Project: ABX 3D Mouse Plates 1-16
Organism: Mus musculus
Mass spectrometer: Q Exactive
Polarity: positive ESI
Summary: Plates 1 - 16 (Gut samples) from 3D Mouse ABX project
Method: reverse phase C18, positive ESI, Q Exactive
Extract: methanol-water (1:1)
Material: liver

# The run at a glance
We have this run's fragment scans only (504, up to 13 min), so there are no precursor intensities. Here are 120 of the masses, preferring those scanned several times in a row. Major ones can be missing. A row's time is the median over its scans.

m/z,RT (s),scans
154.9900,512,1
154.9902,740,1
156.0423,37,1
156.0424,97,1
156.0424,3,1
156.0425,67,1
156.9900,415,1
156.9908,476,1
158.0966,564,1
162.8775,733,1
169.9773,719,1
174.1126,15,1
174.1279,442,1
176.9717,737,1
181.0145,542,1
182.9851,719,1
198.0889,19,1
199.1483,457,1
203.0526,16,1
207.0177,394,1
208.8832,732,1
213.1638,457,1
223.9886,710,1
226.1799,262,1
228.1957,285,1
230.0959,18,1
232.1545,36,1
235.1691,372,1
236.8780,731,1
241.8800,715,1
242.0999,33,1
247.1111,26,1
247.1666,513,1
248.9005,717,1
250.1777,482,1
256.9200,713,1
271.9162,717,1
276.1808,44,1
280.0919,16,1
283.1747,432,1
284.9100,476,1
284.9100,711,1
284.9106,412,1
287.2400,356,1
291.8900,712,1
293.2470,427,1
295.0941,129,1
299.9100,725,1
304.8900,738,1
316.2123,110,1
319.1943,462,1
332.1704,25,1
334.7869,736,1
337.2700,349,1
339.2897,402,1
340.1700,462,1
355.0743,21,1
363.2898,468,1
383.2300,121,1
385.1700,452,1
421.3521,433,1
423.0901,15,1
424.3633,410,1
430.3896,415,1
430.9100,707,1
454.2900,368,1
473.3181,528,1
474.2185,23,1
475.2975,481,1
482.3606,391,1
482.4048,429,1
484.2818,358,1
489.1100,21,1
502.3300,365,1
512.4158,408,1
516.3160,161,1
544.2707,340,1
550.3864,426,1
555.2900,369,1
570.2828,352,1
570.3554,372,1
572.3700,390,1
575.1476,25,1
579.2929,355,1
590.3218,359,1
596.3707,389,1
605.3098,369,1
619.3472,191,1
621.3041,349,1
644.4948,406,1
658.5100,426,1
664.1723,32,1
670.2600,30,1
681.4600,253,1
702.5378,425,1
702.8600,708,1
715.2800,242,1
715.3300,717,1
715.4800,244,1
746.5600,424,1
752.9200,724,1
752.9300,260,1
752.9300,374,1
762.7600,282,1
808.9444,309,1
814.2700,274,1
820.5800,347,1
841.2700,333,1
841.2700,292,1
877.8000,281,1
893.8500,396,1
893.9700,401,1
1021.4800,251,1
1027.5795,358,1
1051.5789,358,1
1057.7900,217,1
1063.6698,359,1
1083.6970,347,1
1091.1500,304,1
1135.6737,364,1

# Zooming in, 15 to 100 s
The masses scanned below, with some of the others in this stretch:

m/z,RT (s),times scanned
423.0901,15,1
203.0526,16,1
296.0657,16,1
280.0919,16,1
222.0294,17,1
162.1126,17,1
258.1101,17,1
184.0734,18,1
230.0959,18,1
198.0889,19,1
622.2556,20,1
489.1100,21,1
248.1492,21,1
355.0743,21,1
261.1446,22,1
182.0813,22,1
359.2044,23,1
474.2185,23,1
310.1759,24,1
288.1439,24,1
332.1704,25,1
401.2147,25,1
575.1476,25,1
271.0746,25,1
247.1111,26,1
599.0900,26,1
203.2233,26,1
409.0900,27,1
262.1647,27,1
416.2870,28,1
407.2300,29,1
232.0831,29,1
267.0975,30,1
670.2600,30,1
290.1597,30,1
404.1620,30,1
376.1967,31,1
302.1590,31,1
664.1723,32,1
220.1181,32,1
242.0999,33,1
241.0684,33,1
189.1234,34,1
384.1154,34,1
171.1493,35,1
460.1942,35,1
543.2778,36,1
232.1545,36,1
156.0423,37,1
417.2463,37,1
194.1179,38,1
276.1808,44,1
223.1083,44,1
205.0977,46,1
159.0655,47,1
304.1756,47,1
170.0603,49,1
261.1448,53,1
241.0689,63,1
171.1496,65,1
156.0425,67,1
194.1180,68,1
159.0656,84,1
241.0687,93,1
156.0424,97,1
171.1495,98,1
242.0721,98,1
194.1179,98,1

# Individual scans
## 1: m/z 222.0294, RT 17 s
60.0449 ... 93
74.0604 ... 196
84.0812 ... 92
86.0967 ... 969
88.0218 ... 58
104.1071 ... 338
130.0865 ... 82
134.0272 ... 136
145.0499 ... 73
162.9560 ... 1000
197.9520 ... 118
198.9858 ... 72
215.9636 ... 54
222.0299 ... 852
[M+K]+ of C5H14NO4P, probably Phosphocholine, C[N+](C)(C)CCOP(=O)([O-])O.
Peaks:
60.0449 = C2H6NO+
74.0604 = C3H8NO+
84.0812 = C5H10N+
86.0967 = C5H12N+
104.1071 = C5H14NO+ choline
162.9560 = C2H5KO4P+ (C3H9N lost)
222.0299 = C5H14KNO4P+ (precursor)
Ranked candidates for C5H14NO4P [M+K]+:
87% Phosphocholine, C[N+](C)(C)CCOP(=O)([O-])O
13% not listed

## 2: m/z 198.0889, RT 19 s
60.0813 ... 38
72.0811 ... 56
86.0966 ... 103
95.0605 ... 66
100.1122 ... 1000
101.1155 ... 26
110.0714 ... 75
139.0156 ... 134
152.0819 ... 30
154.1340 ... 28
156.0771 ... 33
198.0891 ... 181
Ion formula probably C6H17NO4P+.
Peaks:
72.0811 = C4H10N+
86.0966 = C5H12N+
100.1122 = C6H14N+ (H3PO4 lost)
139.0156 = C3H8O4P+ (C3H9N lost)
198.0891 = C6H17NO4P+ (precursor)

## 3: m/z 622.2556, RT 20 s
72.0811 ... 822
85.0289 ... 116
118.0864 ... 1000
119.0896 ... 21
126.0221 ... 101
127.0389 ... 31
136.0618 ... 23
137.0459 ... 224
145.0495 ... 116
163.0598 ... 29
Low-mass fragments fit 137.0459 C5H5N4O+, 118.0864 C5H12NO2+, 85.0289 C4H5O2+, 72.0811 C4H10N+.

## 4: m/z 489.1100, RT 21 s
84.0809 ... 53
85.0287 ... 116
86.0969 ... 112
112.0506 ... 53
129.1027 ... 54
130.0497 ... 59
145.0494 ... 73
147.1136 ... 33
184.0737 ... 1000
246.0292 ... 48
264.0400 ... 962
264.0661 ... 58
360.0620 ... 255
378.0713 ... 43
Low-mass fragments fit 130.0497 C5H8NO3+, 129.1027 C6H13N2O+, 112.0506 C4H6N3O+, 86.0969 C5H12N+, 85.0287 C4H5O2+, 84.0809 C5H10N+.

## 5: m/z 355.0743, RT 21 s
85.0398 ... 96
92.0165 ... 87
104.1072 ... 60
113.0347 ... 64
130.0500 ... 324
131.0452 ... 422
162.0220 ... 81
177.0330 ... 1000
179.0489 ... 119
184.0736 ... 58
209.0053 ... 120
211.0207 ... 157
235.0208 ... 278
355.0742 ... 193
[M+H]+ of C10H18N4O6S2; probably Cys-Gly disulfide, NC(CSSCC(N)C(=O)NCC(=O)O)C(=O)NCC(=O)O or a near isomer.
Peaks:
85.0398 = C3H5N2O+
92.0165 = C2H6NOS+
104.1072 = C5H14NO+
113.0347 = C4H5N2O2+
130.0500 = C5H8NO3+
131.0452 = C4H7N2O3+
162.0220 = C5H8NO3S+
177.0330 = C5H9N2O3S+
179.0489 = C5H11N2O3S+
209.0053 = C5H9N2O3S2+
211.0207 = C5H11N2O3S2+
235.0208 = C7H11N2O3S2+
355.0742 = C10H19N4O6S2+ (precursor)

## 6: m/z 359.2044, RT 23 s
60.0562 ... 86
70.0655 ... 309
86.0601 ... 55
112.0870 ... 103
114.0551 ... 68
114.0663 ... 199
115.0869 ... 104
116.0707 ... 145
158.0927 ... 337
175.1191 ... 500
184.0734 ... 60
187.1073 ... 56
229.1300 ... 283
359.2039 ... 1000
Likely formula C14H26N6O5 ([M+H]+, ion C14H27N6O5+).
Peaks:
70.0655 = C4H8N+
86.0601 = C4H8NO+
112.0870 = C5H10N3+
114.0551 = C5H8NO2+
114.0663 = C4H8N3O+
115.0869 = C5H11N2O+
116.0707 = C5H10NO2+
158.0927 = C6H12N3O2+
175.1191 = C6H15N4O2+
187.1073 = C8H15N2O3+
229.1300 = C9H17N4O3+
359.2039 = C14H27N6O5+ (precursor)

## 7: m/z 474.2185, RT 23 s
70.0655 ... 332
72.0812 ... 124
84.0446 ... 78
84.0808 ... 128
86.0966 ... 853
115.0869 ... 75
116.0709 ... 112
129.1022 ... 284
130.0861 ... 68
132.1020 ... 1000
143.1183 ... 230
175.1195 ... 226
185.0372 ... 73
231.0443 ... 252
Ion formula probably C19H32N5O9+. This ion alone may not settle the call.
Peaks:
70.0655 = C4H8N+
72.0812 = C4H10N+
84.0446 = C4H6NO+
84.0808 = C5H10N+
86.0966 = C5H12N+
115.0869 = C5H11N2O+
116.0709 = C5H10NO2+
129.1022 = C6H13N2O+
130.0861 = C6H12NO2+
132.1020 = C6H14NO2+
143.1183 = C7H15N2O+
175.1195 = C6H15N4O2+

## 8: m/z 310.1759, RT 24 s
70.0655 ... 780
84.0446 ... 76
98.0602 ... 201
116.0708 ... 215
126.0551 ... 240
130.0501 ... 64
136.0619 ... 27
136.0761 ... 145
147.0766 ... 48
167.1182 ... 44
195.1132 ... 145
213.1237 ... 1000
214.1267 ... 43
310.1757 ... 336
Tentatively Pro-Pro-Pro, O=C(O)C1CCCN1C(=O)C1CCCN1C(=O)C1CCCN1 or a related isomer (C15H23N3O4, [M+H]+).
Peaks:
70.0655 = C4H8N+
84.0446 = C4H6NO+
98.0602 = C5H8NO+
116.0708 = C5H10NO2+
126.0551 = C6H8NO2+
130.0501 = C5H8NO3+
136.0761 = C8H10NO+
147.0766 = C5H11N2O3+
167.1182 = C9H15N2O+
195.1132 = C10H15N2O2+
213.1237 = C10H17N2O3+ (C5H7NO lost)
310.1757 = C15H24N3O4+ (precursor)

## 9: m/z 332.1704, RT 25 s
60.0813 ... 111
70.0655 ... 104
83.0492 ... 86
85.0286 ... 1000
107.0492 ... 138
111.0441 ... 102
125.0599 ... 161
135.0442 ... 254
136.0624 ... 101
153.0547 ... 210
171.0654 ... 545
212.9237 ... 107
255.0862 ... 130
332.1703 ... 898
Tentatively the lipid CAR 8:2;O3 (C15H25NO7, [M+H]+).
Peaks:
60.0813 = C3H10N+
70.0655 = C4H8N+
83.0492 = C5H7O+
85.0286 = C4H5O2+
107.0492 = C7H7O+
111.0441 = C6H7O2+
125.0599 = C7H9O2+
135.0442 = C8H7O2+
153.0547 = C8H9O3+
171.0654 = C8H11O4+
255.0862 = C12H15O6+
332.1703 = C15H26NO7+ (precursor)

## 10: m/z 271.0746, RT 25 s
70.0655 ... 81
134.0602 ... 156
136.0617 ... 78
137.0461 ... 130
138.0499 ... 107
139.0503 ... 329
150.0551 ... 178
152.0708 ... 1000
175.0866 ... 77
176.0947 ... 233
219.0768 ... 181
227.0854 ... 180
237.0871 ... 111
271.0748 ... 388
Ion formula probably C11H15N2O4S+.
Peaks:
70.0655 = C4H8N+
134.0602 = C8H8NO+
138.0499 = C8H10S+•
139.0503 = C6H7N2O2+
150.0551 = C8H8NO2+
152.0708 = C8H10NO2+
175.0866 = C10H11N2O+ (CH4O3S lost)
176.0947 = C10H12N2O+•
219.0768 = C11H11N2O3+
227.0854 = C10H15N2O2S+ (CO2 lost)
237.0871 = C11H13N2O4+ (H2S lost)
271.0748 = C11H15N2O4S+ (precursor)
Ranked candidates for C11H14N2O4S [M+H]+:
50% Cc1ncc(CO)c(C2NC(C(=O)O)CS2)c1O
50% not listed

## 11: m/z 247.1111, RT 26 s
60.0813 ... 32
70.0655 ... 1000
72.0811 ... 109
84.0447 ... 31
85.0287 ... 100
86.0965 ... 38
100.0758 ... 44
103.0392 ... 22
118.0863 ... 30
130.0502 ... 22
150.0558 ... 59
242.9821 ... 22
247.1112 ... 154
[M+H]+ of C10H18N2O3S; probably Prolyl-Methionine, CSCCC(NC(=O)C1CCCN1)C(=O)O or a near isomer.
Peaks:
70.0655 = C4H8N+
72.0811 = C4H10N+
85.0287 = C4H5O2+
100.0758 = C5H10NO+
150.0558 = C8H8NO2+
247.1112 = C10H19N2O3S+ (precursor)

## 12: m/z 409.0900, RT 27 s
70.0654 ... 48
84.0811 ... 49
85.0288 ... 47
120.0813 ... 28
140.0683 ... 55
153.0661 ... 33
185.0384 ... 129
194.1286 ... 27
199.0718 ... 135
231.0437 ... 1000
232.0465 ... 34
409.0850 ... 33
Ion formula probably C18H13N6O6+. May be an in-source fragment.
Peaks:
85.0288 = C4H5O2+
409.0850 = C18H13N6O6+ (precursor)

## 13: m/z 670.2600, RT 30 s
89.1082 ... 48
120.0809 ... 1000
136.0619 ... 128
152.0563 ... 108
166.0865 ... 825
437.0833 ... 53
Low-mass fragments fit 136.0619 C5H6N5+, 120.0809 C8H10N+. Often a marker: 120.0809 (phenylalanine immonium); isomers are possible.

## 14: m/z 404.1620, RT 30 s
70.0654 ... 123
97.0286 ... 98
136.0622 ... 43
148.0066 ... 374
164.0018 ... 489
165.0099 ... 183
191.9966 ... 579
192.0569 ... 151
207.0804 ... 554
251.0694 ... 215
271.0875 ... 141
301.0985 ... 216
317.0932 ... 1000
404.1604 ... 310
Tentative formulas, best first: C21H27NO5P+ 0.72. Top candidate: [M+H]+ of C21H26NO5P. Assuming C21H27NO5P+: fragments: 317.0932 C17H18O4P+, 301.0985 C17H18O3P+, 207.0804 C15H11O+, 97.0286 C5H5O2+, 70.0654 C4H8N+.

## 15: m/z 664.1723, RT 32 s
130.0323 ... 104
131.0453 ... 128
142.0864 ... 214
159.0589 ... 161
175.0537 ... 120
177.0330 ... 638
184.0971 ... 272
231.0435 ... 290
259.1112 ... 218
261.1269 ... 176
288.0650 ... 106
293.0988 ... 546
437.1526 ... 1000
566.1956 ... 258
Losses from the precursor: H3PO4 to 566.1956. Low-mass fragments fit 142.0864 C7H12NO2+.

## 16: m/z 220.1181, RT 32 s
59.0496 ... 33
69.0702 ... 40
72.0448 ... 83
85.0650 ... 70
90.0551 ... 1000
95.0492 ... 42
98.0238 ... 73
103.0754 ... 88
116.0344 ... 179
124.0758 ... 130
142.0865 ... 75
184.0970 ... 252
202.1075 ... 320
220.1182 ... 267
Putatively pantothenic acid (C9H17NO5, [M+H]+): CC(C)(CO)C(O)C(=O)NCCC(=O)O.
Peaks:
59.0496 = C3H7O+
69.0702 = C5H9+
72.0448 = C3H6NO+
85.0650 = C5H9O+
90.0551 = C3H8NO2+
95.0492 = C6H7O+
98.0238 = C4H4NO2+
103.0754 = C5H11O2+ (*C(O)C(C)(C)CO)
116.0344 = C4H6NO3+ (*C(=O)NCCC(=O)O)
124.0758 = C7H10NO+
142.0865 = C7H12NO2+ (C2H6O3 lost)
184.0970 = C9H14NO3+ (2 H2O lost)
202.1075 = C9H16NO4+ (H2O lost)
220.1182 = C9H18NO5+ (precursor)

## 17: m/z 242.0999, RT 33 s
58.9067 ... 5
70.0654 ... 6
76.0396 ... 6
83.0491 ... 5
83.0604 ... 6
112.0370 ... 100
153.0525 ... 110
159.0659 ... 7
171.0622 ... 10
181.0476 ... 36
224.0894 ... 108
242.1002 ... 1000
Comes out with scan 16, and together they fit one molecule, C9H17NO5, as [M+H]+ there and [M+Na]+ here. [M+Na]+ of C9H17NO5, probably pantothenic acid, CC(C)(CO)C(O)C(=O)NCCC(=O)O.
Peaks:
70.0654 = C4H8N+
76.0396 = C2H6NO2+
83.0491 = C5H7O+
112.0370 = C3H7NNaO2+
153.0525 = C6H10NaO3+ (C3H7NO2 lost)
159.0659 = C7H11O4+ (C2H6NNaO lost)
171.0622 = C6H12NaO4+ (C3H5NO lost)
181.0476 = C7H10NaO4+ (C2H7NO lost)
224.0894 = C9H15NNaO4+ (H2O lost)
242.1002 = C9H17NNaO5+ (precursor)
Ranked candidates for C9H17NO5 [M+Na]+:
84% pantothenic acid, CC(C)(CO)C(O)C(=O)NCCC(=O)O
16% not listed

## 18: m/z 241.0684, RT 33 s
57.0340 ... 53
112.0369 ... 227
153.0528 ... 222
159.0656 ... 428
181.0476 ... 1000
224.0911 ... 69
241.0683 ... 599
[M+Na]+ of C9H14O6, probably triacetin, CC(=O)OCC(COC(C)=O)OC(C)=O.
Peaks:
57.0340 = C3H5O+
153.0528 = C6H10NaO3+ (C3H4O3 lost)
159.0656 = C7H11O4+ (C2H3NaO2 lost)
181.0476 = C7H10NaO4+ (C2H4O2 lost)
241.0683 = C9H14NaO6+ (precursor)
Ranked candidates for C9H14O6 [M+Na]+:
85% triacetin, CC(=O)OCC(COC(C)=O)OC(C)=O
15% not listed

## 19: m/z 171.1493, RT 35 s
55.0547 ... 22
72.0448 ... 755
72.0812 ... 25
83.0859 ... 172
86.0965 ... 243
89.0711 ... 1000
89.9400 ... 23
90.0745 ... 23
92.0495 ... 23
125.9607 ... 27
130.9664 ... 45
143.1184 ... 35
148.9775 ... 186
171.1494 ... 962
Likely formula C9H18N2O ([M+H]+, ion C9H19N2O+).
Peaks:
72.0448 = C3H6NO+ (C6H13N lost)
83.0859 = C6H11+ (C3H8N2O lost)
86.0965 = C5H12N+ (C4H7NO lost)
89.0711 = C3H9N2O+ (C6H10 lost)
171.1494 = C9H19N2O+ (precursor)
Ranked candidates for C9H18N2O [M+H]+:
27% 3-Cyclohexyl-1,1-dimethylurea, CN(C)C(=O)NC1CCCCC1
73% not listed

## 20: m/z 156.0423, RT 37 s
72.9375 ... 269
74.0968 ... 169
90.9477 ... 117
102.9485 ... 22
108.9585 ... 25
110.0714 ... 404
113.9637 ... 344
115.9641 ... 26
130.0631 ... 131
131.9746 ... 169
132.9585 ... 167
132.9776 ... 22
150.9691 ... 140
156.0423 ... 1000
Likely inorganic or metal-containing ion. This scan alone may not settle the call.

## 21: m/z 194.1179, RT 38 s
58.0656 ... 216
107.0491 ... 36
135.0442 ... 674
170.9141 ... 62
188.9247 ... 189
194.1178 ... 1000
Tentatively (4-carboxyphenyl)methyl-trimethylazanium, C[N+](C)(C)Cc1ccc(C(=O)O)cc1 or a related isomer (C11H16NO2, [M]+).
Peaks:
58.0656 = C3H8N+
107.0491 = C7H7O+ (C4H9NO lost)
135.0442 = C8H7O2+ (C3H9N lost)
194.1178 = C11H16NO2+ (precursor)
Ranked candidates for C11H16NO2 [M]+:
43% (4-carboxyphenyl)methyl-trimethylazanium, C[N+](C)(C)Cc1ccc(C(=O)O)cc1
3% (3-carboxyphenyl)methyl-trimethylazanium, C[N+](C)(C)Cc1cccc(C(=O)O)c1
54% not listed

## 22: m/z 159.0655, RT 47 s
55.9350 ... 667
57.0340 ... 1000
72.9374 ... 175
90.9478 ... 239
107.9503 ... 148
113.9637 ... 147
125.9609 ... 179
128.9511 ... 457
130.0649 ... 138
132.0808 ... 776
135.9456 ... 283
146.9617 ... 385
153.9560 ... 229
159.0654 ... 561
Ion formula probably C7H11O4+. Much of the strong signal is not assigned to this ion.

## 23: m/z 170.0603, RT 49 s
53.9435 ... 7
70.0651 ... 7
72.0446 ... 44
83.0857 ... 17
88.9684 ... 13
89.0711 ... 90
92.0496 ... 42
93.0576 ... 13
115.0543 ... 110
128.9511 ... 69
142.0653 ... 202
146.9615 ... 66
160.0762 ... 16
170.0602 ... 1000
[M+H-H2O]+ of C11H9NO2; best candidate, uncertain: Indoleacrylic acid, O=C(O)C=Cc1c[nH]c2ccccc12.
Peaks:
115.0543 = C9H7+ (C2HNO lost)
142.0653 = C10H8N+ (CO lost)
170.0602 = C11H8NO+ (precursor)
Ranked candidates for C11H9NO2 [M+H-H2O]+:
61% Indoleacrylic acid, O=C(O)C=Cc1c[nH]c2ccccc12
8% 3-amino-2-naphthoic acid, Nc1cc2ccccc2cc1C(=O)O
31% not listed

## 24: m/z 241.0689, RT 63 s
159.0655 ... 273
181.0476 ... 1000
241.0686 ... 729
[M+Na]+ of C9H14O6; best candidate, uncertain: triacetin, CC(=O)OCC(COC(C)=O)OC(C)=O. Likely class: Glycerolipids.
Peaks:
159.0655 = C7H11O4+ (C2H3NaO2 lost)
181.0476 = C7H10NaO4+ (C2H4O2 lost)
241.0686 = C9H14NaO6+ (precursor)
Ranked candidates for C9H14O6 [M+Na]+:
69% triacetin, CC(=O)OCC(COC(C)=O)OC(C)=O
31% not listed

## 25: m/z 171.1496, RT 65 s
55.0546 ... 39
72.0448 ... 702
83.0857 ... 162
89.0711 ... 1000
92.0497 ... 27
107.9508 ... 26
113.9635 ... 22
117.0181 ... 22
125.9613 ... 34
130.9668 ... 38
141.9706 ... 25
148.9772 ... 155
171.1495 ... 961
Likely formula C9H18N2O ([M+H]+, ion C9H19N2O+).
Peaks:
72.0448 = C3H6NO+ (C6H13N lost)
83.0857 = C6H11+ (C3H8N2O lost)
89.0711 = C3H9N2O+ (C6H10 lost)
171.1495 = C9H19N2O+ (precursor)
Ranked candidates for C9H18N2O [M+H]+:
28% 3-Cyclohexyl-1,1-dimethylurea, CN(C)C(=O)NC1CCCCC1
72% not listed

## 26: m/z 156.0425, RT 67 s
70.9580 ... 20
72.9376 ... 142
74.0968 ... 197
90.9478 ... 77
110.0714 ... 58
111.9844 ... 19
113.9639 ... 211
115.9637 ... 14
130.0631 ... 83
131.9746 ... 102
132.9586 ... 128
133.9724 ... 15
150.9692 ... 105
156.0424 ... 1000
Likely inorganic or metal-containing ion. This scan alone may not settle the call.

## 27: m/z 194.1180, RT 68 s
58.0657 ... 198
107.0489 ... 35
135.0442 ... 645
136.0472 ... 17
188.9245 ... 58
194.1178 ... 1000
[M]+ of C11H16NO2; best candidate, uncertain: (4-carboxyphenyl)methyl-trimethylazanium, C[N+](C)(C)Cc1ccc(C(=O)O)cc1.
Peaks:
58.0657 = C3H8N+
107.0489 = C7H7O+ (C4H9NO lost)
135.0442 = C8H7O2+ (C3H9N lost)
194.1178 = C11H16NO2+ (precursor)
Ranked candidates for C11H16NO2 [M]+:
58% (4-carboxyphenyl)methyl-trimethylazanium, C[N+](C)(C)Cc1ccc(C(=O)O)cc1
6% (3-carboxyphenyl)methyl-trimethylazanium, C[N+](C)(C)Cc1cccc(C(=O)O)c1
36% not listed

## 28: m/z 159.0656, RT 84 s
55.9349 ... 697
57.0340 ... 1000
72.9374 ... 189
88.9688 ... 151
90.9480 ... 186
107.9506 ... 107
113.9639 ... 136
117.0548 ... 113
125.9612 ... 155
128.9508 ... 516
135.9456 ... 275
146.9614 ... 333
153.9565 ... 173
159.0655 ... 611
Ion formula probably C7H11O4+.

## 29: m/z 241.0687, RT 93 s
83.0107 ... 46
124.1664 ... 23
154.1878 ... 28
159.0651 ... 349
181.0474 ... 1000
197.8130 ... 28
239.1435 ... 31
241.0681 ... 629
[M+Na]+ of C9H14O6; best candidate, uncertain: triacetin, CC(=O)OCC(COC(C)=O)OC(C)=O.
Peaks:
83.0107 = C2H4NaO2+
159.0651 = C7H11O4+ (C2H3NaO2 lost)
181.0474 = C7H10NaO4+ (C2H4O2 lost)
241.0681 = C9H14NaO6+ (precursor)
Ranked candidates for C9H14O6 [M+Na]+:
69% triacetin, CC(=O)OCC(COC(C)=O)OC(C)=O
31% not listed

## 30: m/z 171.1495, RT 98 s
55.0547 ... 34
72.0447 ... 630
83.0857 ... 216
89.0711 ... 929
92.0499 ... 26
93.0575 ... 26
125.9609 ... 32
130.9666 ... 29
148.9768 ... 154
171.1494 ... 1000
Likely formula C9H18N2O ([M+H]+, ion C9H19N2O+).
Peaks:
72.0447 = C3H6NO+ (C6H13N lost)
83.0857 = C6H11+ (C3H8N2O lost)
89.0711 = C3H9N2O+ (C6H10 lost)
171.1494 = C9H19N2O+ (precursor)
Ranked candidates for C9H18N2O [M+H]+:
28% 3-Cyclohexyl-1,1-dimethylurea, CN(C)C(=O)NC1CCCCC1
72% not listed

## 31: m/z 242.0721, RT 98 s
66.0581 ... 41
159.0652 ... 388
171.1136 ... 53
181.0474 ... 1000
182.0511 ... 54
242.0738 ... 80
[M+Na]+ of C9H14O6; probably triacetin, CC(=O)OCC(COC(C)=O)OC(C)=O or a near isomer. What was isolated is the M+1 isotope of that ion.

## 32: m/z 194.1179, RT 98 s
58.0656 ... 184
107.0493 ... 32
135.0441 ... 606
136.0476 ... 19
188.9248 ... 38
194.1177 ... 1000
[M]+ of C11H16NO2; best candidate, uncertain: (4-carboxyphenyl)methyl-trimethylazanium, C[N+](C)(C)Cc1ccc(C(=O)O)cc1.
Peaks:
58.0656 = C3H8N+
107.0493 = C7H7O+ (C4H9NO lost)
135.0441 = C8H7O2+ (C3H9N lost)
194.1177 = C11H16NO2+ (precursor)
Ranked candidates for C11H16NO2 [M]+:
58% (4-carboxyphenyl)methyl-trimethylazanium, C[N+](C)(C)Cc1ccc(C(=O)O)cc1
6% (3-carboxyphenyl)methyl-trimethylazanium, C[N+](C)(C)Cc1cccc(C(=O)O)c1
36% not listed

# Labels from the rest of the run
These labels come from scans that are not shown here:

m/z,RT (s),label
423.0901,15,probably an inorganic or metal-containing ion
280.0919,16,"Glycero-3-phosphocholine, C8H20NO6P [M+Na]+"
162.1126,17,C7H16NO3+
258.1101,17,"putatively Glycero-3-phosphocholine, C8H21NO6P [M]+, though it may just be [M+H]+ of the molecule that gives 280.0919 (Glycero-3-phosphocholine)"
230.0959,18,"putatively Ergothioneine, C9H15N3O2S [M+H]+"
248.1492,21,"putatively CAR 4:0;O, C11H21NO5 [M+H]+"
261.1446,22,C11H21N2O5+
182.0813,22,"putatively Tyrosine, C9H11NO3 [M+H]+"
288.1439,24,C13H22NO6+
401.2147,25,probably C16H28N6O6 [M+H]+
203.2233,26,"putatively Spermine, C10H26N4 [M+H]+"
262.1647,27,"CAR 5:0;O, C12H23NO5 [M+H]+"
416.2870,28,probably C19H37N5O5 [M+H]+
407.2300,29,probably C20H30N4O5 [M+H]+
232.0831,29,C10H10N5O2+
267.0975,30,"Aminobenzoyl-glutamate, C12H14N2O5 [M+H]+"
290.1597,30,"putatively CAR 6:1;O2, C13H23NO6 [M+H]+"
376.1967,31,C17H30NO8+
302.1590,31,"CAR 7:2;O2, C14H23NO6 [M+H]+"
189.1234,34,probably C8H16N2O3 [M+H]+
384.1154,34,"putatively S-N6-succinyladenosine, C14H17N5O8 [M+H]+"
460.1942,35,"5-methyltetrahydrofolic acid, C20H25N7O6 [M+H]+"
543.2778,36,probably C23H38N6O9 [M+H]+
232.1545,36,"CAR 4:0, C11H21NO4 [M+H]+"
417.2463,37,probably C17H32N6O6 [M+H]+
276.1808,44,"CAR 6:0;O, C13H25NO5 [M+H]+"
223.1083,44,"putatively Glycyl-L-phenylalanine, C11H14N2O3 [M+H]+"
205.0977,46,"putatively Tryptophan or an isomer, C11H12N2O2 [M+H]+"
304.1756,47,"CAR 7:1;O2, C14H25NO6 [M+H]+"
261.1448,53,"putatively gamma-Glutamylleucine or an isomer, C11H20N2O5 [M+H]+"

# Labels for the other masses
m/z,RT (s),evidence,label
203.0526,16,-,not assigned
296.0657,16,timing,probably [M+K]+ of the molecule that gives 280.0919 (Glycero-3-phosphocholine)
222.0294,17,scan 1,"likely Phosphocholine, C5H14NO4P [M+K]+"
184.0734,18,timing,probably [M+H]+ of the molecule that gives 222.0294 (likely Phosphocholine)
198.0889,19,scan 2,tentatively C6H17NO4P+
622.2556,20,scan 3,not assigned
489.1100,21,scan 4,not assigned
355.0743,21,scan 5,"likely Cys-Gly disulfide or an isomer, C10H18N4O6S2 [M+H]+"
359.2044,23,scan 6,probably C14H26N6O5 [M+H]+
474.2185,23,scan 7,tentatively C19H32N5O9+
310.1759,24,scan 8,"tentatively Pro-Pro-Pro or an isomer, C15H23N3O4 [M+H]+"
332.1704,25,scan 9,"tentatively CAR 8:2;O3, C15H25NO7 [M+H]+"
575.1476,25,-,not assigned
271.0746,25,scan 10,tentatively C11H15N2O4S+
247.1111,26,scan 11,"likely Prolyl-Methionine or an isomer, C10H18N2O3S [M+H]+"
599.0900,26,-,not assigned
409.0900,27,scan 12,tentatively C18H13N6O6+
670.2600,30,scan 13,not assigned
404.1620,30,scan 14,not assigned
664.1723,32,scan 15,not assigned
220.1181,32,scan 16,"putatively pantothenic acid, C9H17NO5 [M+H]+"
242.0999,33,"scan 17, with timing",probably [M+Na]+ of the molecule that gives 220.1181 (putatively pantothenic acid)
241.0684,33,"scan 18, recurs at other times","likely triacetin, C9H14O6 [M+Na]+ (perhaps background, or a peak's tail)"
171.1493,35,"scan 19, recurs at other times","probably C9H18N2O [M+H]+ (perhaps background, or a peak's tail)"
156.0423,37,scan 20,probably an inorganic or metal-containing ion
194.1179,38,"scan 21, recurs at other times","tentatively (4-carboxyphenyl)methyl-trimethylazanium or an isomer, C11H16NO2 [M]+, usually a lab contaminant (perhaps background, or a peak's tail)"
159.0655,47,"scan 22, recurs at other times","tentatively C7H11O4+ (the spectrum may be mixed) (perhaps background, or a peak's tail)"
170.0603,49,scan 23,"tentatively Indoleacrylic acid, C11H9NO2 [M+H-H2O]+"
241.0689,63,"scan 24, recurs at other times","tentatively triacetin, C9H14O6 [M+Na]+ (perhaps background, or a peak's tail)"
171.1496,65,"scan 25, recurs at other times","probably C9H18N2O [M+H]+ (perhaps background, or a peak's tail)"
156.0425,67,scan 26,probably an inorganic or metal-containing ion
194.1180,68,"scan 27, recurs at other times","tentatively (4-carboxyphenyl)methyl-trimethylazanium, C11H16NO2 [M]+, usually a lab contaminant (perhaps background, or a peak's tail)"
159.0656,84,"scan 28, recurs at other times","tentatively C7H11O4+ (perhaps background, or a peak's tail)"
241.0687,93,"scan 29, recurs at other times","tentatively triacetin, C9H14O6 [M+Na]+ (perhaps background, or a peak's tail)"
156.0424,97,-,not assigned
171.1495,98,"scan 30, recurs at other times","probably C9H18N2O [M+H]+ (perhaps background, or a peak's tail)"
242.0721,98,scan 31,perhaps an isotope peak of C9H14NaO6+
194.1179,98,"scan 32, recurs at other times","tentatively (4-carboxyphenyl)methyl-trimethylazanium, C11H16NO2 [M]+, usually a lab contaminant (perhaps background, or a peak's tail)"

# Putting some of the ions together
- At 16 s, 2 masses probably come from one molecule, Glycero-3-phosphocholine (C8H20NO6P): 280.0919 [M+Na]+ and 296.0657 [M+K]+.
- At 17 s, 2 masses probably come from one molecule, likely Phosphocholine (C5H14NO4P): 222.0294 [M+K]+ and 184.0734 [M+H]+.
- At 32 s, 2 masses probably come from one molecule, putatively pantothenic acid (C9H17NO5): 220.1181 [M+H]+ and 242.0999 [M+Na]+.